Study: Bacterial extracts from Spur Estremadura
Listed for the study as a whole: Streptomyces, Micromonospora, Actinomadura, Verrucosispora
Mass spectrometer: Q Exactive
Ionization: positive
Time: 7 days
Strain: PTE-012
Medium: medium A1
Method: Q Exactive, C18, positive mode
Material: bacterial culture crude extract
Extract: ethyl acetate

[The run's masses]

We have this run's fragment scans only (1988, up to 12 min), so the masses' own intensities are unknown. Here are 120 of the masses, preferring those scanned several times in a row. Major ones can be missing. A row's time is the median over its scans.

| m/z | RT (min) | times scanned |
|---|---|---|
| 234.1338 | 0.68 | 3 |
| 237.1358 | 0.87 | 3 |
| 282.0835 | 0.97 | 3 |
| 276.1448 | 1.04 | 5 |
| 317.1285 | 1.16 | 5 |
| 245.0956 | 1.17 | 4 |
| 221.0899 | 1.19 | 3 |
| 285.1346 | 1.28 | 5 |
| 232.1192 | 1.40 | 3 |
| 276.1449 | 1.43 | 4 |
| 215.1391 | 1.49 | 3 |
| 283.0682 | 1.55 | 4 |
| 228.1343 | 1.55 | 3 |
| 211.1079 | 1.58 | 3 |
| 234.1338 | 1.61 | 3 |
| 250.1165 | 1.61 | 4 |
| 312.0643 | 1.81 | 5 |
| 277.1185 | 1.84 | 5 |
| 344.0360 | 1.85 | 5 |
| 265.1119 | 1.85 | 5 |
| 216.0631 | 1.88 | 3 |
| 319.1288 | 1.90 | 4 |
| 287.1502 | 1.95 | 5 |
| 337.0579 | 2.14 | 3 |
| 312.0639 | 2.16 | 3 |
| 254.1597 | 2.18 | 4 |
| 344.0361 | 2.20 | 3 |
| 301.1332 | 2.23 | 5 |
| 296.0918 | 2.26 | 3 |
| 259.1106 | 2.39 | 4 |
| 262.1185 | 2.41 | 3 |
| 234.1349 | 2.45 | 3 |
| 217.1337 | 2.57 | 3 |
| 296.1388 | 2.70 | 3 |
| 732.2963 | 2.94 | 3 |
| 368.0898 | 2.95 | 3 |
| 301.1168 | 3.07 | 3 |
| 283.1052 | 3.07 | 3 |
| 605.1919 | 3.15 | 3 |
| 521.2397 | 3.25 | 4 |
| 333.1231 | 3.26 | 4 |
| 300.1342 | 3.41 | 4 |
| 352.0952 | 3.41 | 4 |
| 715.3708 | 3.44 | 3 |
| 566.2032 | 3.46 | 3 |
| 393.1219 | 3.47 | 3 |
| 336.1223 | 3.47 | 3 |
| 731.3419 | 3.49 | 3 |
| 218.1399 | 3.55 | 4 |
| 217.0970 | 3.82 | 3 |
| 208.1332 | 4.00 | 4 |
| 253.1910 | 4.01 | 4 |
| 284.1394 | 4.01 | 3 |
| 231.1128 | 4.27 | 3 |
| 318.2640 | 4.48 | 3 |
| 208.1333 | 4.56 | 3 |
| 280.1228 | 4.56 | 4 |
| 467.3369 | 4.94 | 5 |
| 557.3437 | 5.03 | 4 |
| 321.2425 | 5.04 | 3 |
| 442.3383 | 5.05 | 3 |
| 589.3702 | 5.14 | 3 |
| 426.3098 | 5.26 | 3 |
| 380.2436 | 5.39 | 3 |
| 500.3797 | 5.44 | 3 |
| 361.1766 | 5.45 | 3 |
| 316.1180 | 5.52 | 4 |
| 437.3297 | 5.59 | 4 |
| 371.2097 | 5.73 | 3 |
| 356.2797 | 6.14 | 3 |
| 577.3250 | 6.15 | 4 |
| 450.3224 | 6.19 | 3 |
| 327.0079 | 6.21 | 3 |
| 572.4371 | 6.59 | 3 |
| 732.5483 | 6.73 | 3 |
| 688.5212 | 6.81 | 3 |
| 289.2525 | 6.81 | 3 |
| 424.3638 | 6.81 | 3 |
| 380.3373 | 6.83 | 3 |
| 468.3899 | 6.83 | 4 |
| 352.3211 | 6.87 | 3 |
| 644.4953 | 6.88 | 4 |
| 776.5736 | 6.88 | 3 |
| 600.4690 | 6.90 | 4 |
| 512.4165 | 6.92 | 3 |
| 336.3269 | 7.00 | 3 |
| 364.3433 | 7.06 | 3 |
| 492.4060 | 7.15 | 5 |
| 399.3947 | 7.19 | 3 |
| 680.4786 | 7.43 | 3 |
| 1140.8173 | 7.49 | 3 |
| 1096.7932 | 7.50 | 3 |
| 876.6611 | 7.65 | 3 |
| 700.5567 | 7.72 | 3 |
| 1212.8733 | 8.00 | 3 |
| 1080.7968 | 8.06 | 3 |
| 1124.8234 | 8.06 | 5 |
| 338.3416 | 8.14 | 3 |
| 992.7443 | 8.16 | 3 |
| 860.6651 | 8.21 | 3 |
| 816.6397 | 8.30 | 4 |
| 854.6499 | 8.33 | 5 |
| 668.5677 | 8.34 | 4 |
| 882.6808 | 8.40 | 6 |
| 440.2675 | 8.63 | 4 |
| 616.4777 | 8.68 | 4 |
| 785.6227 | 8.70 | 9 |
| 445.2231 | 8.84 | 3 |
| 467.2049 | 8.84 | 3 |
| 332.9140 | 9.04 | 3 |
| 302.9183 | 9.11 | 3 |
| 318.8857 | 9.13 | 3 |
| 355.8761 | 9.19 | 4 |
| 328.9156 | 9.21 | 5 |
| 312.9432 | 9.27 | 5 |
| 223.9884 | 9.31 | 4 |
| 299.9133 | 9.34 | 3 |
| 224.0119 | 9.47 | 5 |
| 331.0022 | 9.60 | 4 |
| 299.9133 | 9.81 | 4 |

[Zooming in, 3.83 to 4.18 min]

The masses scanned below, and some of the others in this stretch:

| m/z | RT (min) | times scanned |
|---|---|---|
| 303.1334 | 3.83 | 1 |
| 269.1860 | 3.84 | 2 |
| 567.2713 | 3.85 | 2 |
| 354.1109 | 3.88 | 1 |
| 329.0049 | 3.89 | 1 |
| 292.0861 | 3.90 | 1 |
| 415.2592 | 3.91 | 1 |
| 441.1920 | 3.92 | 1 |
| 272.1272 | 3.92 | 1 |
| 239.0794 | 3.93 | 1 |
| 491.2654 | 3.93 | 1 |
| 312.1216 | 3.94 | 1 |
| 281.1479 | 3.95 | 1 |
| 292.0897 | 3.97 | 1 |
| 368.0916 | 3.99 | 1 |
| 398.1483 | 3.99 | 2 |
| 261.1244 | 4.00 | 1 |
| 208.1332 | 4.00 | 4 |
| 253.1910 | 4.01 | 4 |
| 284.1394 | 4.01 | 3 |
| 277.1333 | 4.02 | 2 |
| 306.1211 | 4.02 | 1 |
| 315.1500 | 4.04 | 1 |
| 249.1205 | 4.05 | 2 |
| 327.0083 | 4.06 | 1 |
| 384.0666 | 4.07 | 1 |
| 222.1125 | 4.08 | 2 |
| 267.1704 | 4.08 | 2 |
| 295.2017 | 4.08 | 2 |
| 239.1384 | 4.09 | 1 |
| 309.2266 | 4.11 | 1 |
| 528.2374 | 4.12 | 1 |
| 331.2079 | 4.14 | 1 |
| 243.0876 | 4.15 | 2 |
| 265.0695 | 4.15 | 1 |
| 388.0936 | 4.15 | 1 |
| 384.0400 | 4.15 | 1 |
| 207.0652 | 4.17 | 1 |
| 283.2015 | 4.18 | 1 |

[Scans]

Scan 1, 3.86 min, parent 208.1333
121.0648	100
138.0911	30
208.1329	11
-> The ion is C12H18NO2+.
Assigned peaks: 208.1329: precursor | 138.0911: C8H12NO+ (loss of C4H6O) | 121.0648: C8H9O+ (loss of C4H9NO)

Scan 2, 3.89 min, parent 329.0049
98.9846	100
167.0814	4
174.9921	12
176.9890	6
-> Likely formula C10H14N2O4S2 ([M+K]+, ion C10H14KN2O4S2+).
Assigned peaks: 176.9890: C6H6KN2S+ (loss of C4H8O4S) | 167.0814: C8H11N2O2+ (loss of C2H3KO2S2) | 98.9846: C2H4KO2+

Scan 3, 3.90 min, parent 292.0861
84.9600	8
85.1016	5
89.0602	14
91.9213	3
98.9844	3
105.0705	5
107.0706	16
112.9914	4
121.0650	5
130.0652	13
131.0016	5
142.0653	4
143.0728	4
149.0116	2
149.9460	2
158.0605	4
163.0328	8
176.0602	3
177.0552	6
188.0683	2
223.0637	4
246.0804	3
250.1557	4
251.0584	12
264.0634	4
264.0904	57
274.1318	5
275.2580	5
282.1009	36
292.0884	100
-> Likely metal adduct ion.

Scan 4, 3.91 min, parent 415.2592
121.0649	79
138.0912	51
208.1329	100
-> The ion is C24H35N2O4+.
Assigned peaks: 208.1329: C12H18NO2+ | 138.0912: C8H12NO+ | 121.0649: C8H9O+

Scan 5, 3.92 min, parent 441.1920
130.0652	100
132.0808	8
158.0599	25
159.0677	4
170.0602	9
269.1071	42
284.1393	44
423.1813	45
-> The ion is C26H25N4O3+.
Assigned peaks: 423.1813: C26H23N4O2+ (loss of H2O) | 284.1393: C16H18N3O2+ (loss of C10H7NO) | 269.1071: C19H13N2+ (loss of C7H12N2O3) | 170.0602: C11H8NO+ | 158.0599: C10H8NO+ | 132.0808: C9H10N+ | 130.0652: C9H8N+

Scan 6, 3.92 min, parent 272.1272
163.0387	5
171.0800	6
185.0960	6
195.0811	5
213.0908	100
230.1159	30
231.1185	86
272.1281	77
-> The ion is C16H18NO3+. A better scan would help confirm this.

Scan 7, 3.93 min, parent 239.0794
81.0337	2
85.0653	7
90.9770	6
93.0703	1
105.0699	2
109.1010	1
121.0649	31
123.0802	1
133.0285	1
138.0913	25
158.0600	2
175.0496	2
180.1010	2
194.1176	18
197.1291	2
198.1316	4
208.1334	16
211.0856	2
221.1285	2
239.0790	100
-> The ion is C12H12N2NaO2+. This ion alone may not settle the call.

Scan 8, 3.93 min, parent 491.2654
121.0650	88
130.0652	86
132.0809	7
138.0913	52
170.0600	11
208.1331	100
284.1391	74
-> Ion formula probably C28H35N4O4+.
Assigned peaks: 284.1391: C16H18N3O2+ | 208.1331: C12H18NO2+ | 170.0600: C11H8NO+ | 138.0913: C8H12NO+ | 132.0809: C9H10N+ | 130.0652: C9H8N+ | 121.0650: C8H9O+

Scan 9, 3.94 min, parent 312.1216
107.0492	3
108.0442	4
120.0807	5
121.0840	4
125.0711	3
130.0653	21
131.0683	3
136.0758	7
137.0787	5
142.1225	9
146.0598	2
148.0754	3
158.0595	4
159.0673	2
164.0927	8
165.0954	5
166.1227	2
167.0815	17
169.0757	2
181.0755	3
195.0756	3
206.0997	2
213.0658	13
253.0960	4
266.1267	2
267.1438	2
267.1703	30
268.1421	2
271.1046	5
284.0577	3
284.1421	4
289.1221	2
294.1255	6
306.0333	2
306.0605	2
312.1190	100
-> Low-mass fragments fit 130.0653 C9H8N+, 120.0807 C8H10N+. No formula scored well. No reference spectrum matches.

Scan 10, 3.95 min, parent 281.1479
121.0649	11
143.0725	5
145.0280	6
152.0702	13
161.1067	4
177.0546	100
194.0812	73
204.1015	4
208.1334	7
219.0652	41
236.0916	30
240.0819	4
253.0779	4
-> Tentative formulas, best first: C14H21N2O4+, score 0.09. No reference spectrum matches.

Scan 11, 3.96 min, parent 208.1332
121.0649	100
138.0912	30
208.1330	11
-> The ion is C12H18NO2+.
Assigned peaks: 208.1330: precursor | 138.0912: C8H12NO+ (loss of C4H6O) | 121.0649: C8H9O+ (loss of C4H9NO)

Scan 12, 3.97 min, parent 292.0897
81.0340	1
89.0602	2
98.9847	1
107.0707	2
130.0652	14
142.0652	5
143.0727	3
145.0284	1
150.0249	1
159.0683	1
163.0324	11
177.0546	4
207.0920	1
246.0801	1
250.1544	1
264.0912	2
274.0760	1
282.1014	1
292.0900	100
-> Likely formula C17H13N3S ([M+H]+, ion C17H14N3S+).
Assigned peaks: 292.0900: precursor | 207.0920: C14H11N2+ (loss of C3H3NS) | 163.0324: C8H7N2S+ (loss of C9H7N) | 143.0727: C10H9N+• | 142.0652: C10H8N+ (loss of C7H6N2S) | 130.0652: C9H8N+ (loss of C8H6N2S)

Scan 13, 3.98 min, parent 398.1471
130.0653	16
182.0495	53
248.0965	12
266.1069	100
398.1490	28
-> Likely 2-Methylthioribosyl-trans-zeatin, CSc1nc(NCC=C(C)CO)c2ncn(C3OC(CO)C(O)C3O)c2n1 (C16H23N5O5S, [M+H]+).
Candidates for C16H23N5O5S [M+H]+, with the chance of each: 2-Methylthioribosyl-trans-zeatin, CSc1nc(NCC=C(C)CO)c2ncn(C3OC(CO)C(O)C3O)c2n1 0.70 | none of these 0.30
Assigned peaks: 398.1490: precursor | 266.1069: C11H16N5OS+ (loss of C5H8O4) | 182.0495: C6H8N5S+ | 130.0653: C9H8N+

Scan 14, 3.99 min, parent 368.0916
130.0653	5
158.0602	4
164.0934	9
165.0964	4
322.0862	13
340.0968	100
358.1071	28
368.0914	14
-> Mass differences fit CO to 340.0968, CH2O2 to 322.0862. No formula scored well. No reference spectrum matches.

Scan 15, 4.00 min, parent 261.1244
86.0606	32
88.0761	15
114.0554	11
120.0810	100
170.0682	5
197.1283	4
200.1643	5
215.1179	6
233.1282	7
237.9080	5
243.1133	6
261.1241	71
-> [M+H]+ of C14H16N2O3; probably cyclo(-L-Phe-D-6-Hyp), O=C1C(Cc2ccccc2)N=C(O)C2(O)CCCN12 or a near isomer.
Assigned peaks: 261.1241: precursor | 243.1133: C14H15N2O2+ (loss of H2O) | 233.1282: C13H17N2O2+ (loss of CO) | 215.1179: C13H15N2O+ (loss of CH2O2) | 120.0810: C8H10N+ (loss of C6H7NO3) | 114.0554: C5H8NO2+ (loss of C9H9NO) | 88.0761: C4H10NO+ (loss of C10H7NO2) | 86.0606: C4H8NO+ (loss of C10H9NO2)

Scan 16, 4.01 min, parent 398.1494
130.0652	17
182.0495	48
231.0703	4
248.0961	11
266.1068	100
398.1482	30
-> Tentatively 2-Methylthioribosyl-trans-zeatin, CSc1nc(NCC=C(C)CO)c2ncn(C3OC(CO)C(O)C3O)c2n1 (C16H23N5O5S, [M+H]+).
Candidates for C16H23N5O5S [M+H]+, with the chance of each: 2-Methylthioribosyl-trans-zeatin, CSc1nc(NCC=C(C)CO)c2ncn(C3OC(CO)C(O)C3O)c2n1 0.70 | none of these 0.30
Assigned peaks: 398.1482: precursor | 266.1068: C11H16N5OS+ (loss of C5H8O4) | 231.0703: C11H11N4S+ (loss of C5H13NO5) | 182.0495: C6H8N5S+ | 130.0652: C9H8N+

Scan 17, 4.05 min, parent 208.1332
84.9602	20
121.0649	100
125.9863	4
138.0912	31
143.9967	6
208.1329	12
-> The ion is C12H18NO2+.
Assigned peaks: 208.1329: precursor | 138.0912: C8H12NO+ (loss of C4H6O) | 121.0649: C8H9O+ (loss of C4H9NO)

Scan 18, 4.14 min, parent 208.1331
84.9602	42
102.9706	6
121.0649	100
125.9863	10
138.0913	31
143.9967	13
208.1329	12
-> The ion is C12H18NO2+.
Assigned peaks: 208.1329: precursor | 138.0913: C8H12NO+ (loss of C4H6O) | 121.0649: C8H9O+ (loss of C4H9NO)

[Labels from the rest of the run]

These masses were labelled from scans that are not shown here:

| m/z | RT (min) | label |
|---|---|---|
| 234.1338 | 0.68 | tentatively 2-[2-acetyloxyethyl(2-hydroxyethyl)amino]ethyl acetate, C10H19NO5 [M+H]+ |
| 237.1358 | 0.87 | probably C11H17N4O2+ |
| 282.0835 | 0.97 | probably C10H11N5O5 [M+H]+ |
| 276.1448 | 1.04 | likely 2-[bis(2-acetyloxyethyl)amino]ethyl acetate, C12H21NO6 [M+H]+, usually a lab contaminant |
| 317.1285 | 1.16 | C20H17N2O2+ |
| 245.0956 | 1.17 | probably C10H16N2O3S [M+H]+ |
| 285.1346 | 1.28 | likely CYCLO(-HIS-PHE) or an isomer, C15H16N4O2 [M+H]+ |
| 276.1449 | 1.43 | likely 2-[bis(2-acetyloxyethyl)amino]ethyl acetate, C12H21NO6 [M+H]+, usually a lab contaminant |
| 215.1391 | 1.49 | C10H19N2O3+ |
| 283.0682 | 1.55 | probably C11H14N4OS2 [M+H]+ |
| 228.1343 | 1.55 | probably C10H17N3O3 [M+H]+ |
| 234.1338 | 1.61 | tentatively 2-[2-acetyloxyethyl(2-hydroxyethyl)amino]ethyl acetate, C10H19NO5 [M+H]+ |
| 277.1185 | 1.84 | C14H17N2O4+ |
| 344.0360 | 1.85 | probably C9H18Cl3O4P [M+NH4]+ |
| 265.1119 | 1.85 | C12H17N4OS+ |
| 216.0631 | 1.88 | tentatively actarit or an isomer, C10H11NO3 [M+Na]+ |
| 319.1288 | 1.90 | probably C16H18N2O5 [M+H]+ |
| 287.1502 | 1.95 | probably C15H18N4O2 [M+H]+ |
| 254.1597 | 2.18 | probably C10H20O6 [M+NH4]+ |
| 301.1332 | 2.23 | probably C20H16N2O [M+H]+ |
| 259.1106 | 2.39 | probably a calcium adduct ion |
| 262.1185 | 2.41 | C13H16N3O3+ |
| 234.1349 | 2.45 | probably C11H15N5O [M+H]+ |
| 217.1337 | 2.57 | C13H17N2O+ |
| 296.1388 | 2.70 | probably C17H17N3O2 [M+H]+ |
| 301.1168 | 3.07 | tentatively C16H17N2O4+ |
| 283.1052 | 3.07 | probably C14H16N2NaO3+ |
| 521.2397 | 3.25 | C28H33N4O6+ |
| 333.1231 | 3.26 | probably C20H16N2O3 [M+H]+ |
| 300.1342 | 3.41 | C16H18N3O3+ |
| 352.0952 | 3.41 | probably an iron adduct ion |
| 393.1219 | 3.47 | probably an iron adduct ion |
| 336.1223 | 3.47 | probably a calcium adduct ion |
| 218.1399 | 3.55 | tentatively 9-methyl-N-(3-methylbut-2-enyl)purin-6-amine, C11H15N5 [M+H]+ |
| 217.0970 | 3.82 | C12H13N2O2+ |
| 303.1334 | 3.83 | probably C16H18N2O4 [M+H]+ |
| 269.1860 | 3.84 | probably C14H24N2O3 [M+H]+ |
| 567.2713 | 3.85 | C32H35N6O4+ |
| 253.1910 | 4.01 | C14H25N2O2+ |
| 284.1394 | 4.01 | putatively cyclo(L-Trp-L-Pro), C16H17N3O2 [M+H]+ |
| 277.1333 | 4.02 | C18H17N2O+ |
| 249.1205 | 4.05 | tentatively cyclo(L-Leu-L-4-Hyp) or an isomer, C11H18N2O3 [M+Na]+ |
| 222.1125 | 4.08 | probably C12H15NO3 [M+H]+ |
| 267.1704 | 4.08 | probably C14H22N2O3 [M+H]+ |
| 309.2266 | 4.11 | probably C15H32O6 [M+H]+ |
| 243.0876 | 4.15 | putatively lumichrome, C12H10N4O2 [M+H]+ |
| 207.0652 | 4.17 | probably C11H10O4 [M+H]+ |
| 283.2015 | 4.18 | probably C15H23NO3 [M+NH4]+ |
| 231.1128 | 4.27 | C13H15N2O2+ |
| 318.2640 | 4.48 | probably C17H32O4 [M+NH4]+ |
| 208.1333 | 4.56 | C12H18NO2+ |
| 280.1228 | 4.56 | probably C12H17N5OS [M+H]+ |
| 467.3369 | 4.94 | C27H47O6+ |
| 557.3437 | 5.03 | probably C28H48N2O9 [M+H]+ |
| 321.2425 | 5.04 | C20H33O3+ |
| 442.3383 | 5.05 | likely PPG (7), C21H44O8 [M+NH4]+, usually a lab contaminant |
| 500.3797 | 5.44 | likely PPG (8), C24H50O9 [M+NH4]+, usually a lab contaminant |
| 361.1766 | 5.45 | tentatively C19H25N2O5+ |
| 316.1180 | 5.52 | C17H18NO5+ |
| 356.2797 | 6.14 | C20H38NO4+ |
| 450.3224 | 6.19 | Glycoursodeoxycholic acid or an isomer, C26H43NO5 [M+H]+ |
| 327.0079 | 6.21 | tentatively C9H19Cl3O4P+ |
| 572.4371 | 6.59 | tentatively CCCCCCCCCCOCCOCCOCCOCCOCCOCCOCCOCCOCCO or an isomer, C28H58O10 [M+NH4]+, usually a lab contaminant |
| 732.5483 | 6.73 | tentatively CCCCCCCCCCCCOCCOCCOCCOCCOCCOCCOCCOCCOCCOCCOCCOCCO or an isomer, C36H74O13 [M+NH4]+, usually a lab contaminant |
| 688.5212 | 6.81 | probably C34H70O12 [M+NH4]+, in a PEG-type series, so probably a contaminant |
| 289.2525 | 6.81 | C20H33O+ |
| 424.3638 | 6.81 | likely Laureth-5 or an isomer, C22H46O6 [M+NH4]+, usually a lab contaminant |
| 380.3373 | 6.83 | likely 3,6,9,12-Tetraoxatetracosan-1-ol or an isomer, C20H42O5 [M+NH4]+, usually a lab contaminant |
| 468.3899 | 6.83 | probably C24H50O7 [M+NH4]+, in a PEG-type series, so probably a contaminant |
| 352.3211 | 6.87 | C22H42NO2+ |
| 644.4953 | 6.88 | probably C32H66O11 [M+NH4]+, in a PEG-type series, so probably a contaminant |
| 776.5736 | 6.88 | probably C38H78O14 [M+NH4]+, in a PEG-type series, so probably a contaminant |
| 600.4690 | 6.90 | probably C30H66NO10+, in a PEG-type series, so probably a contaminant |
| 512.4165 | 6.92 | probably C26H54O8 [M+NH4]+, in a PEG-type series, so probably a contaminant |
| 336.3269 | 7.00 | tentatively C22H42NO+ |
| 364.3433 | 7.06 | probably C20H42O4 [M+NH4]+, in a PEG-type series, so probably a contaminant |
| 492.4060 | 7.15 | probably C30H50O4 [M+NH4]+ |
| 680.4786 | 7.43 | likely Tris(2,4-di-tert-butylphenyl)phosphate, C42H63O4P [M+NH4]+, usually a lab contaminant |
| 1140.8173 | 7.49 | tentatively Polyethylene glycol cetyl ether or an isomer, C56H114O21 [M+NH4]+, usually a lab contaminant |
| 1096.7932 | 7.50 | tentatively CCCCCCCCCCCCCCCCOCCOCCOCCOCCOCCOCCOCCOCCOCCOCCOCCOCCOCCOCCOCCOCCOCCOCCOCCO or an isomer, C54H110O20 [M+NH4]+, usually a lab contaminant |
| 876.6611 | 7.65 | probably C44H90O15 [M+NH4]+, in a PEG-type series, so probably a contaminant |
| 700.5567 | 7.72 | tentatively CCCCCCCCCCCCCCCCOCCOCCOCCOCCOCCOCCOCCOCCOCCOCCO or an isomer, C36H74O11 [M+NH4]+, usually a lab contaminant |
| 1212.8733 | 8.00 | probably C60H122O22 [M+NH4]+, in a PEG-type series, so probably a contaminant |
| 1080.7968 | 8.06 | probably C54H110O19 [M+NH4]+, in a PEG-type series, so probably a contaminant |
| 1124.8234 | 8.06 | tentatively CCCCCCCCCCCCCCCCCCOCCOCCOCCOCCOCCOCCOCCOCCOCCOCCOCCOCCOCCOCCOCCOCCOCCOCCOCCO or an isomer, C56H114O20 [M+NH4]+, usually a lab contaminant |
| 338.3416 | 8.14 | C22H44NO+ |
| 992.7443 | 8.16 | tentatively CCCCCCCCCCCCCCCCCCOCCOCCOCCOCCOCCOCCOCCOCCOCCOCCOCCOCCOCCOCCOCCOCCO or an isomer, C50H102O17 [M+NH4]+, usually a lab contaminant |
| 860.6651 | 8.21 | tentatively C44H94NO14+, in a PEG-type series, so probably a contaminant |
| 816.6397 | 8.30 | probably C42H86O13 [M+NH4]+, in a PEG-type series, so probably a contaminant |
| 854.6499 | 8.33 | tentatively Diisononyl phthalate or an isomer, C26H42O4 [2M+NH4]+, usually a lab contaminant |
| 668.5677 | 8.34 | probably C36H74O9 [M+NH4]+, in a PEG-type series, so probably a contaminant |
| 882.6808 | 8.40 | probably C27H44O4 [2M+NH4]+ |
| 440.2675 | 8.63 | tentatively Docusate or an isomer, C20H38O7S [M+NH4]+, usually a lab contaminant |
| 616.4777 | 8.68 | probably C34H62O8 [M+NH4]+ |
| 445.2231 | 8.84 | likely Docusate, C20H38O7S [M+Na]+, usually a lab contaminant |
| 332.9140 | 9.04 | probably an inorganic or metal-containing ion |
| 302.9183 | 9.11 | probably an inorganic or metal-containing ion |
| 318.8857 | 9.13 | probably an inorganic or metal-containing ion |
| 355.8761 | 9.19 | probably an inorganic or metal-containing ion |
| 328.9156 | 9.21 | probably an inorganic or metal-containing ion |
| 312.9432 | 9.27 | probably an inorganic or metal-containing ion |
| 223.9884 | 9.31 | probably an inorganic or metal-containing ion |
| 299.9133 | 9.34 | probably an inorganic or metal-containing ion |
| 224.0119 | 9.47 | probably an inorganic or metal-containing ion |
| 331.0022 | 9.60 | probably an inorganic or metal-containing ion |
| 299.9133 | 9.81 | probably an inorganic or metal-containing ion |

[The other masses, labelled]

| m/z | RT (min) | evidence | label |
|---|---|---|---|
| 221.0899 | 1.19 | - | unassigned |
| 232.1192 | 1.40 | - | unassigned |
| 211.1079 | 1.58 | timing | probably [M+H-NH3]+ of the molecule that gives 228.1343 (C10H17N3O3) |
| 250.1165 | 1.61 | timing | probably [M+Na]+ of the molecule that gives 228.1343 (C10H17N3O3) |
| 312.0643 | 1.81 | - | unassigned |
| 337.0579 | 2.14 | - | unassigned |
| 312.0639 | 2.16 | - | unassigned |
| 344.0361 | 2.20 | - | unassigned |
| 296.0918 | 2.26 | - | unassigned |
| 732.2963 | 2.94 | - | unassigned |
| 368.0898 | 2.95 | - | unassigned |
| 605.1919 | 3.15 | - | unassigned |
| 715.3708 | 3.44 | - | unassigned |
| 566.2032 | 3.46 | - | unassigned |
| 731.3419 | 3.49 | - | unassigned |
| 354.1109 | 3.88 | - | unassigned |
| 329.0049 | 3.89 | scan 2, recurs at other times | probably C10H14N2O4S2 [M+K]+ (perhaps background, or a peak's tail) |
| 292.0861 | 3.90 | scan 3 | probably a metal adduct ion |
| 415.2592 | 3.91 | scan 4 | C24H35N2O4+ |
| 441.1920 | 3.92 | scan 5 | C26H25N4O3+ |
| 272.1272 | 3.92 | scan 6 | probably C16H18NO3+ |
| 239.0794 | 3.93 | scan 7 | probably C12H12N2NaO2+ |
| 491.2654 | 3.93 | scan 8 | tentatively C28H35N4O4+ |
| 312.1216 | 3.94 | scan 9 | unassigned |
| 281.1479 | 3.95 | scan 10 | unassigned |
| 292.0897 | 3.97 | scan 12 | probably C17H13N3S [M+H]+ |
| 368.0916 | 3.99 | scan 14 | unassigned |
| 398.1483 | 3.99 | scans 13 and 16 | likely 2-Methylthioribosyl-trans-zeatin, C16H23N5O5S [M+H]+ |
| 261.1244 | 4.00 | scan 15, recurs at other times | likely cyclo(-L-Phe-D-6-Hyp) or an isomer, C14H16N2O3 [M+H]+ (perhaps background, or a peak's tail) |
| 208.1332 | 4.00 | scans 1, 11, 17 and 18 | C12H18NO2+ |
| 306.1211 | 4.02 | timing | probably [M+Na]+ of the molecule that gives 284.1394 (putatively cyclo(L-Trp-L-Pro)) |
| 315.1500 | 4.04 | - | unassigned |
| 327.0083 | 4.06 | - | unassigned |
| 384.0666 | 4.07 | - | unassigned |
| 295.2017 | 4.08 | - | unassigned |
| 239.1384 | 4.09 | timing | probably [M+NH4]+ of the molecule that gives 222.1125 (C12H15NO3) |
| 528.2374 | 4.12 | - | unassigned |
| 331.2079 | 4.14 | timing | probably [M+Na]+ of the molecule that gives 309.2266 (C15H32O6) |
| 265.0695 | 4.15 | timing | probably [M+Na]+ of the molecule that gives 243.0876 (putatively lumichrome) |
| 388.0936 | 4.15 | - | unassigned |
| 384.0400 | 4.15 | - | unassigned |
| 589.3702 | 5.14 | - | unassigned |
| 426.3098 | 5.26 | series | probably an ethoxylated polymer, one of a series 44.026 Da apart in neutral mass |
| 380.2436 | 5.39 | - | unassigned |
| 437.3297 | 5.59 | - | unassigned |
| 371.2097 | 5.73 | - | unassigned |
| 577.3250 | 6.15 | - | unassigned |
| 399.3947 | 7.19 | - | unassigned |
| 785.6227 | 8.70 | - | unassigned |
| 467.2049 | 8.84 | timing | probably [M+2Na-H]+ of the molecule that gives 445.2231 (likely Docusate), usually a lab contaminant |

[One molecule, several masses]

- At 1.55 min, 3 masses probably come from one molecule, C10H17N3O3: 228.1343 [M+H]+, 250.1165 [M+Na]+ and 211.1079 [M+H-NH3]+.
- At 4.01 min, 2 masses probably come from one molecule, putatively cyclo(L-Trp-L-Pro) (C16H17N3O2): 284.1394 [M+H]+ and 306.1211 [M+Na]+.
- At 4.08 min, 2 masses probably come from one molecule, C12H15NO3: 222.1125 [M+H]+ and 239.1384 [M+NH4]+.
- At 4.11 min, 2 masses probably come from one molecule, C15H32O6: 309.2266 [M+H]+ and 331.2079 [M+Na]+.
- At 4.15 min, 2 masses probably come from one molecule, putatively lumichrome (C12H10N4O2): 243.0876 [M+H]+ and 265.0695 [M+Na]+.
- At 8.84 min, 2 masses probably come from one molecule, likely Docusate (C20H38O7S), usually a lab contaminant: 445.2231 [M+Na]+ and 467.2049 [M+2Na-H]+.